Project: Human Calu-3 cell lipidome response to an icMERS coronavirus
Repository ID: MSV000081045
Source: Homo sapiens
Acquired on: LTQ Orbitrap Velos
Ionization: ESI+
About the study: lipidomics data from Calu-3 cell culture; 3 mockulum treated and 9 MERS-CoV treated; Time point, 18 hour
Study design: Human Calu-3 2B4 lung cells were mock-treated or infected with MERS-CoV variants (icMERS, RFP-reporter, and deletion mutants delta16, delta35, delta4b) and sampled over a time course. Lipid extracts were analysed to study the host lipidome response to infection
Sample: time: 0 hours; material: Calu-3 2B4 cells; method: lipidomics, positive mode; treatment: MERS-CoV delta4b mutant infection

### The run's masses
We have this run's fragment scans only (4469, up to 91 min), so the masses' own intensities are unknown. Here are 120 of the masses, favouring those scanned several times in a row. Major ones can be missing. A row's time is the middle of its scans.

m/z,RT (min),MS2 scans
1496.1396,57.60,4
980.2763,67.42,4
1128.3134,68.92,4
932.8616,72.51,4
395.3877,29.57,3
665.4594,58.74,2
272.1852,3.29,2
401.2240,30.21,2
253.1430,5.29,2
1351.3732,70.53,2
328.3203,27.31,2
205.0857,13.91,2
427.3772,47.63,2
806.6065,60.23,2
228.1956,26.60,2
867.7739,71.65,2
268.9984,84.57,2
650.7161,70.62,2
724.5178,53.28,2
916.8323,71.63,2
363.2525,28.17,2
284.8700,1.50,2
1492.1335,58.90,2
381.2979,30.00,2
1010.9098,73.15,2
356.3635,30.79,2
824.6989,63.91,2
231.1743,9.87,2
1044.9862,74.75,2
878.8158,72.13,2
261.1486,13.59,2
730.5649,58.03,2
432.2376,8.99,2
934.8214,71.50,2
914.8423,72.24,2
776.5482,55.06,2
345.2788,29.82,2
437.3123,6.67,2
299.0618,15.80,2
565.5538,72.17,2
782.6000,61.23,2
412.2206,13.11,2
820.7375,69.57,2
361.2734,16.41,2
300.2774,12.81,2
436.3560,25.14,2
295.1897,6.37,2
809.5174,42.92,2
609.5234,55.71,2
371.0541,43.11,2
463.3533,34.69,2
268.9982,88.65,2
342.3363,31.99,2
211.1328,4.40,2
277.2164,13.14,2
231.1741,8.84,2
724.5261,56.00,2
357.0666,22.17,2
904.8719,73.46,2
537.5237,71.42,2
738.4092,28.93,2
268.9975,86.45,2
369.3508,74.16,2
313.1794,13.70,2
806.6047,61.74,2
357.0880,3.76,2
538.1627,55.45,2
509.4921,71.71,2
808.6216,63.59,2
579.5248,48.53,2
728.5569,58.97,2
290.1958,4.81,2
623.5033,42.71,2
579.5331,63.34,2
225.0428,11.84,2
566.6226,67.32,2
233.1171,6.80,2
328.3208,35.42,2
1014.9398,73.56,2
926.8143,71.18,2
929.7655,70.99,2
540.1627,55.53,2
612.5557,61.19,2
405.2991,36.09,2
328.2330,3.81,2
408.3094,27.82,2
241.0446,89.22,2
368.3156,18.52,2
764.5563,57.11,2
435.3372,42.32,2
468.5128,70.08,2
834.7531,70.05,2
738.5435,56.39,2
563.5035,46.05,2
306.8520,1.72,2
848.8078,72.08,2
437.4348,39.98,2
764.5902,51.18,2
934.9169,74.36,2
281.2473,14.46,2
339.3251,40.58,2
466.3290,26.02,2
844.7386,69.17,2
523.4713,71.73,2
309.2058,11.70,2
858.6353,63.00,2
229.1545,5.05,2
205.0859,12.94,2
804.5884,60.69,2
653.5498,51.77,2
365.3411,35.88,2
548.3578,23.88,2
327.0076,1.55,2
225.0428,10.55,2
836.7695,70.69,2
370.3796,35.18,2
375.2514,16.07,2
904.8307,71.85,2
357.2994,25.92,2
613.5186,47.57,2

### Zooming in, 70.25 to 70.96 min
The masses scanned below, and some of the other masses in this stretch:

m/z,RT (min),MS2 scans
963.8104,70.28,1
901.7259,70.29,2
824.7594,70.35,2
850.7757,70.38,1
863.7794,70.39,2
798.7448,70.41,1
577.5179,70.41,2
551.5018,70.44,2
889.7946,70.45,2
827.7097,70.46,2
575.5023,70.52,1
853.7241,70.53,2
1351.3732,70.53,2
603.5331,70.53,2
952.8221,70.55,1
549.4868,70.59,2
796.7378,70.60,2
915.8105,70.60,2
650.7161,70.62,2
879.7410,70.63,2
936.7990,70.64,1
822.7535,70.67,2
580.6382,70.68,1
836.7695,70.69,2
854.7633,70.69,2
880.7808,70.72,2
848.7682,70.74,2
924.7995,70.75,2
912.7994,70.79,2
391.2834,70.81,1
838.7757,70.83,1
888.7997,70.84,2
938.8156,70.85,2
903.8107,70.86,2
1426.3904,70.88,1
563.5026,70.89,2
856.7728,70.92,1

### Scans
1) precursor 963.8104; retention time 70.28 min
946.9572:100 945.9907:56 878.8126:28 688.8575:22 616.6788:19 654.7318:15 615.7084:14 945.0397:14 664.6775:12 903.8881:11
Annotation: Best ion formula, uncertain: C61H107N2O6+. This ion alone may not settle the call.

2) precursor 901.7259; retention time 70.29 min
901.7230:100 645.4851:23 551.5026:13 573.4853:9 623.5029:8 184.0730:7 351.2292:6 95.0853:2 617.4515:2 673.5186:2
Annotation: Small ions: 95.0853 C7H11+. No formula scored well. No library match.

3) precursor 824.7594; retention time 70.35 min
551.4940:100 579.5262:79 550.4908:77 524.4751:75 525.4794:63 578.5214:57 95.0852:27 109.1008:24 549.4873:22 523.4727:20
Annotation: Best ion formula, uncertain: C51H100NO6+. The selected precursor is its M+2 isotope peak.

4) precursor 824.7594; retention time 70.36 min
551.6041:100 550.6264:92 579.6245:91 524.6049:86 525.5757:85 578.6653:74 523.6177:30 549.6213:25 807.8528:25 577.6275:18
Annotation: Best ion formula, uncertain: C51H100NO6+. The selected precursor is its M+2 isotope peak.

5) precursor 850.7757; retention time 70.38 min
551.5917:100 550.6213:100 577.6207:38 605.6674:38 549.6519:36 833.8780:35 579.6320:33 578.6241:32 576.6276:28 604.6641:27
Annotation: Best ion formula, uncertain: C53H102NO6+. The selected precursor is its M+2 isotope peak.

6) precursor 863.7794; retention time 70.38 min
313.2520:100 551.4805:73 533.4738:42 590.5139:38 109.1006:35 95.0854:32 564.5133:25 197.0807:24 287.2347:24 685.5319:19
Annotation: Best ion formula, uncertain: C53H103N2O6+. This ion alone may not settle the call. (p = 0.64).
Peak formulas, by exact mass:
  590.5139 C37H68NO4+
  551.4805 C33H63N2O4+
  313.2520 C22H33O+
  197.0807 C10H13O4+
  109.1006 C8H13+
  95.0854 C7H11+

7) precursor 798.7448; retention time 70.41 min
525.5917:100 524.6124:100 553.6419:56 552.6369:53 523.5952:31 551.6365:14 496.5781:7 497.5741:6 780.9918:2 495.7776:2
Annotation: Best ion formula, uncertain: C49H98NO6+. The selected precursor is its M+2 isotope peak.

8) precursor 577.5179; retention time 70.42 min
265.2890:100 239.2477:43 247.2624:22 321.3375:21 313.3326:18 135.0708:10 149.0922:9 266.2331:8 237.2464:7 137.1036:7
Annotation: Best ion formula, uncertain: C37H69O4+.

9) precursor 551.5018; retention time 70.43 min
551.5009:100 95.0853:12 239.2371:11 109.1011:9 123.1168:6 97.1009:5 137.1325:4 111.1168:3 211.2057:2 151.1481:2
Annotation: Best ion formula, uncertain: C35H67O4+. This scan alone may not settle the call. (p = 0.81).
Peak formulas, by exact mass:
  551.5009 precursor
  239.2371 C16H31O+
  211.2057 C14H27O+
  151.1481 C11H19+
  137.1325 C10H17+
  123.1168 C9H15+
  111.1168 C8H15+
  109.1011 C8H13+
  97.1009 C7H13+
  95.0853 C7H11+

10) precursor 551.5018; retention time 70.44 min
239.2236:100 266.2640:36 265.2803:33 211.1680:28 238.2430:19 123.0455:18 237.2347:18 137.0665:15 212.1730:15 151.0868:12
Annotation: Best ion formula, uncertain: C35H67O4+. This scan alone may not settle the call.

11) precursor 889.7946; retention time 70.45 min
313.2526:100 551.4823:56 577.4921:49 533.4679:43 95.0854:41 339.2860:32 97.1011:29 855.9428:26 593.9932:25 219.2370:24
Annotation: Best ion formula, uncertain: C55H105N2O6+. This ion alone may not settle the call.

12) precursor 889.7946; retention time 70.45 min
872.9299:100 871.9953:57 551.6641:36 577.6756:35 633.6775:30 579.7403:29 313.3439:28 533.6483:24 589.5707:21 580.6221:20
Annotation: Best ion formula, uncertain: C55H105N2O6+. This ion alone may not settle the call.

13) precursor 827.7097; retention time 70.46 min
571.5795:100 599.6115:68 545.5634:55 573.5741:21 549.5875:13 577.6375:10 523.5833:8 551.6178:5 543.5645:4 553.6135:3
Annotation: Ion C51H96NaO6+, likely [M+Na]+ of C51H96O6; structure open. This scan alone may not settle the call. (p = 0.92).
Peak formulas, by exact mass:
  523.5833 C36H75O+

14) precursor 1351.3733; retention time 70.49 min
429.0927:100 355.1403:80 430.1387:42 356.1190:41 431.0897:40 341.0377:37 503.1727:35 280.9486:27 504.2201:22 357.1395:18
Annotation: Likely siloxane background ion. This scan alone may not settle the call. (p = 0.93)

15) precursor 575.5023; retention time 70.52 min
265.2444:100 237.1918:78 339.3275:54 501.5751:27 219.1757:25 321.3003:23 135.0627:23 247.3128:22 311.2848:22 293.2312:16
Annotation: Best ion formula, uncertain: C37H67O4+. This scan alone may not settle the call. Some main peaks are unassigned, so the spectrum may be mixed.

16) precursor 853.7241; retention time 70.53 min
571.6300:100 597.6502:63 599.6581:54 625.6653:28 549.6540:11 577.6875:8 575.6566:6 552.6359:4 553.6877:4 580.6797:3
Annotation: The ion is C53H98NaO6+. This scan alone may not settle the call.

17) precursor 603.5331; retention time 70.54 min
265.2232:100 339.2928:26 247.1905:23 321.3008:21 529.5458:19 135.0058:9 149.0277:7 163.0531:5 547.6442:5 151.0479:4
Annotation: Best ion formula, uncertain: C39H71O4+. Some main peaks are unassigned, so the spectrum may be mixed.

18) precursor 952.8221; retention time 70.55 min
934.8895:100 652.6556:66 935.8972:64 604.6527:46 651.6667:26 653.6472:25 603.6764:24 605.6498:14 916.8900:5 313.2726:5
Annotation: Best ion formula, uncertain: C61H108NO6+. The selected precursor is its M+2 isotope peak.

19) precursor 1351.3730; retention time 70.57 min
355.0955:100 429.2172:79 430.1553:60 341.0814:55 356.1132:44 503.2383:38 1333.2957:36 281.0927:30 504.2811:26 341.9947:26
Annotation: Likely siloxane background ion. This scan alone may not settle the call. (p = 0.93)

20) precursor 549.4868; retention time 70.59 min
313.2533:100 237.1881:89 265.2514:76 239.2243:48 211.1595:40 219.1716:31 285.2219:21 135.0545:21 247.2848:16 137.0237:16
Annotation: The ion is C35H65O4+. This scan alone may not settle the call.

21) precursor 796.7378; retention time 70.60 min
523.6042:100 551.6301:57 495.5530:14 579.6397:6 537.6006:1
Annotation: The ion is C49H98NO6+. This scan alone may not settle the call.

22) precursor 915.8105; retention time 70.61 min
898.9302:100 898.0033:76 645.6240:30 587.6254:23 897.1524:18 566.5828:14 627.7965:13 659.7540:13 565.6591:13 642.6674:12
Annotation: Best ion formula, uncertain: C57H107N2O6+. This ion alone may not settle the call.

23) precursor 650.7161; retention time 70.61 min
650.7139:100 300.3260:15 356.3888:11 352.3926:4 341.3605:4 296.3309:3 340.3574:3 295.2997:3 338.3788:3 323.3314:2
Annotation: Candidate ion formulas, none certain: C44H92NO+ 0.56. If C44H92NO+: assigned product ions: 356.3888 C23H50NO+, 352.3926 C24H50N+, 340.3574 C22H46NO+, 338.3788 C23H48N+, 323.3314 C22H43O+, 300.3260 C19H42NO+, 296.3309 C20H42N+, 295.2997 C20H39O+. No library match.

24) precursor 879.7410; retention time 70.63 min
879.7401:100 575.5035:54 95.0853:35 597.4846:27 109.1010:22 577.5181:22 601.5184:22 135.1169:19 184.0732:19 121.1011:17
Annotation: Small ions: 135.1169 C10H15+, 121.1011 C9H13+, 109.1010 C8H13+, 95.0853 C7H11+. No formula scored well. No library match.

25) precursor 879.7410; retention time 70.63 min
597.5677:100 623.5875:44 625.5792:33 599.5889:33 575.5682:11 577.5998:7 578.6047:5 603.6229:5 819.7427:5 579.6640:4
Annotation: The ion is C55H100NaO6+. This scan alone may not settle the call.

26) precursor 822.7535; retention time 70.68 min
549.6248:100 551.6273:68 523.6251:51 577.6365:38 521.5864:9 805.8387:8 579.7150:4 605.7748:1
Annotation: Best ion formula, uncertain: C51H100NO6+. This scan alone may not settle the call.

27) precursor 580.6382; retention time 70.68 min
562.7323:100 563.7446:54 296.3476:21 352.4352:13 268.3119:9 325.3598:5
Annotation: Likely inorganic or metal-containing ion. (p = 0.80)

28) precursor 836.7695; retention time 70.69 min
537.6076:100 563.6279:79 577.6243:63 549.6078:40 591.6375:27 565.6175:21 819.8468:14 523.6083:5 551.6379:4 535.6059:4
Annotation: Best ion formula, uncertain: C52H102NO6+. This scan alone may not settle the call.

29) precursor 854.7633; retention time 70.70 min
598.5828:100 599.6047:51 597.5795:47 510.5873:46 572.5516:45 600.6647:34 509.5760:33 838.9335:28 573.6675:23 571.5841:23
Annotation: Best ion formula, uncertain: C55H100NO5+. This ion alone may not settle the call.

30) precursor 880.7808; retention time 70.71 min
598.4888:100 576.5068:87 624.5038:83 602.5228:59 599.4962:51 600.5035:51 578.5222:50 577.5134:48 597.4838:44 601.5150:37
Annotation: No formula scored well. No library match.

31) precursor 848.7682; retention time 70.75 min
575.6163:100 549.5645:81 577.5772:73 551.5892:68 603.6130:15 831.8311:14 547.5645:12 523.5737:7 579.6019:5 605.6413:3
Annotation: Best ion formula, uncertain: C53H102NO6+. This scan alone may not settle the call.

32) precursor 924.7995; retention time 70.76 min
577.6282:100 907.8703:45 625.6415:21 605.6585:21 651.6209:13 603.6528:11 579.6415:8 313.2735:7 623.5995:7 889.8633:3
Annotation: Best ion formula, uncertain: C59H106NO6+.
Peak formulas, by exact mass:
  605.6585 C42H85O+
  579.6415 C40H83O+
  577.6282 C40H81O+
  313.2735 C19H37O3+

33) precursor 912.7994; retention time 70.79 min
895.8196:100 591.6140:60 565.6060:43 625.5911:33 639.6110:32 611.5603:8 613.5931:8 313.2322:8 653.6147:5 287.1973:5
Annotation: Best ion formula, uncertain: C58H106NO6+. This scan alone may not settle the call.

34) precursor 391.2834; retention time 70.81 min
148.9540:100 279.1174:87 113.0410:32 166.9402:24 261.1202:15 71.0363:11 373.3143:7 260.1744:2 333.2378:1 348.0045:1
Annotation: Best ion formula, uncertain: C24H39O4+. This scan alone may not settle the call. Some main peaks are unassigned, so the spectrum may be mixed.

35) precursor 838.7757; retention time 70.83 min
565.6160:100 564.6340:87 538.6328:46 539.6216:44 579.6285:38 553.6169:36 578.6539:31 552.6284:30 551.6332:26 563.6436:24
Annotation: The ion is C52H102NO6+. The selected precursor is its M+2 isotope peak.

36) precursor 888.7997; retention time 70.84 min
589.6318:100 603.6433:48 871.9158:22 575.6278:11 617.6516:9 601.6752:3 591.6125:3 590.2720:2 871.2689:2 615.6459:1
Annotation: Best ion formula, uncertain: C56H106NO6+.

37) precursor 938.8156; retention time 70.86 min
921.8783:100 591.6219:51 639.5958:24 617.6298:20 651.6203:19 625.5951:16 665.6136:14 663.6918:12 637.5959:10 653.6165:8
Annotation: Best ion formula, uncertain: C60H108NO6+.

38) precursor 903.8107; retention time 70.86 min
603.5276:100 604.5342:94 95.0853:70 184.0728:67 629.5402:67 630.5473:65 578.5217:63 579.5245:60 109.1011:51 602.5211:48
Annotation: Small ions: 109.1011 C8H13+, 95.0853 C7H11+. No formula scored well. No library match.

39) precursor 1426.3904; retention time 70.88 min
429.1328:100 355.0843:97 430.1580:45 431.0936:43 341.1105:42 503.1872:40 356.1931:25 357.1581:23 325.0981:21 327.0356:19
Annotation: Likely siloxane background ion. This scan alone may not settle the call. (p = 0.93)

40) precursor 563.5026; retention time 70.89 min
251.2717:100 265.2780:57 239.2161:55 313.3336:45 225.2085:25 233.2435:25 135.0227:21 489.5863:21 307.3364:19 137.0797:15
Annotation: The ion is C36H67O4+. This scan alone may not settle the call.

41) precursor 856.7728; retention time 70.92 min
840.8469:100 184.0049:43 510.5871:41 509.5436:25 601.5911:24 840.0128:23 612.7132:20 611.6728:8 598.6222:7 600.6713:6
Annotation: Best ion formula, uncertain: C55H102NO5+. This scan alone may not settle the call. Some main peaks are unassigned, so the spectrum may be mixed.

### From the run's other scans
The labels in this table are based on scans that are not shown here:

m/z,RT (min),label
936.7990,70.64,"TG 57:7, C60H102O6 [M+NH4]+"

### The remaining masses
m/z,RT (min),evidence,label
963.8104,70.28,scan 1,tentatively C61H107N2O6+
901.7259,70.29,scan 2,unknown
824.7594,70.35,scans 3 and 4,perhaps an isotope peak of C51H100NO6+
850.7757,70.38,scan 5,perhaps an isotope peak of C53H102NO6+
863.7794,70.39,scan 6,tentatively C53H103N2O6+
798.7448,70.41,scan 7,perhaps an isotope peak of C49H98NO6+
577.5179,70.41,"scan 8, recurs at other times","tentatively C37H69O4+ (perhaps background, or a peak's tail)"
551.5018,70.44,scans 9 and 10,tentatively C35H67O4+
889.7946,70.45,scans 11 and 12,tentatively C55H105N2O6+
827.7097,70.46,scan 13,probably C51H96O6 [M+Na]+
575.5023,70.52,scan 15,tentatively C37H67O4+ (the spectrum may be mixed)
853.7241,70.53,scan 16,probably C53H98NaO6+
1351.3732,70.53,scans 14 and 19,probably a siloxane background ion
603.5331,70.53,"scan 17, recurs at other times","tentatively C39H71O4+ (the spectrum may be mixed) (perhaps background, or a peak's tail)"
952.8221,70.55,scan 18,perhaps an isotope peak of C61H108NO6+
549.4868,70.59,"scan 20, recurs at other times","probably C35H65O4+ (perhaps background, or a peak's tail)"
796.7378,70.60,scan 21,probably C49H98NO6+
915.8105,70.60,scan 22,tentatively C57H107N2O6+
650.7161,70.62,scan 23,unknown
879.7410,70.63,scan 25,probably C55H100NaO6+
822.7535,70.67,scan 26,tentatively C51H100NO6+
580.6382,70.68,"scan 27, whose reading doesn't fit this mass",unknown
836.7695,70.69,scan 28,tentatively C52H102NO6+
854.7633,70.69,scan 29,tentatively C55H100NO5+
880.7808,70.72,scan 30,unknown
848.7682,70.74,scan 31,tentatively C53H102NO6+
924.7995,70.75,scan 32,tentatively C59H106NO6+
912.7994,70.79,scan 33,tentatively C58H106NO6+
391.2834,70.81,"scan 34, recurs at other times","tentatively C24H39O4+ (the spectrum may be mixed) (perhaps background, or a peak's tail)"
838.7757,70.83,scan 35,perhaps an isotope peak of C52H102NO6+
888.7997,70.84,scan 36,tentatively C56H106NO6+
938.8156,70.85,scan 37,tentatively C60H108NO6+
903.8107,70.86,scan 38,unknown
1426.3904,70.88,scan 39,probably a siloxane background ion
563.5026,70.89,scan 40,probably C36H67O4+
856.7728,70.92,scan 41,tentatively C55H102NO5+ (the spectrum may be mixed)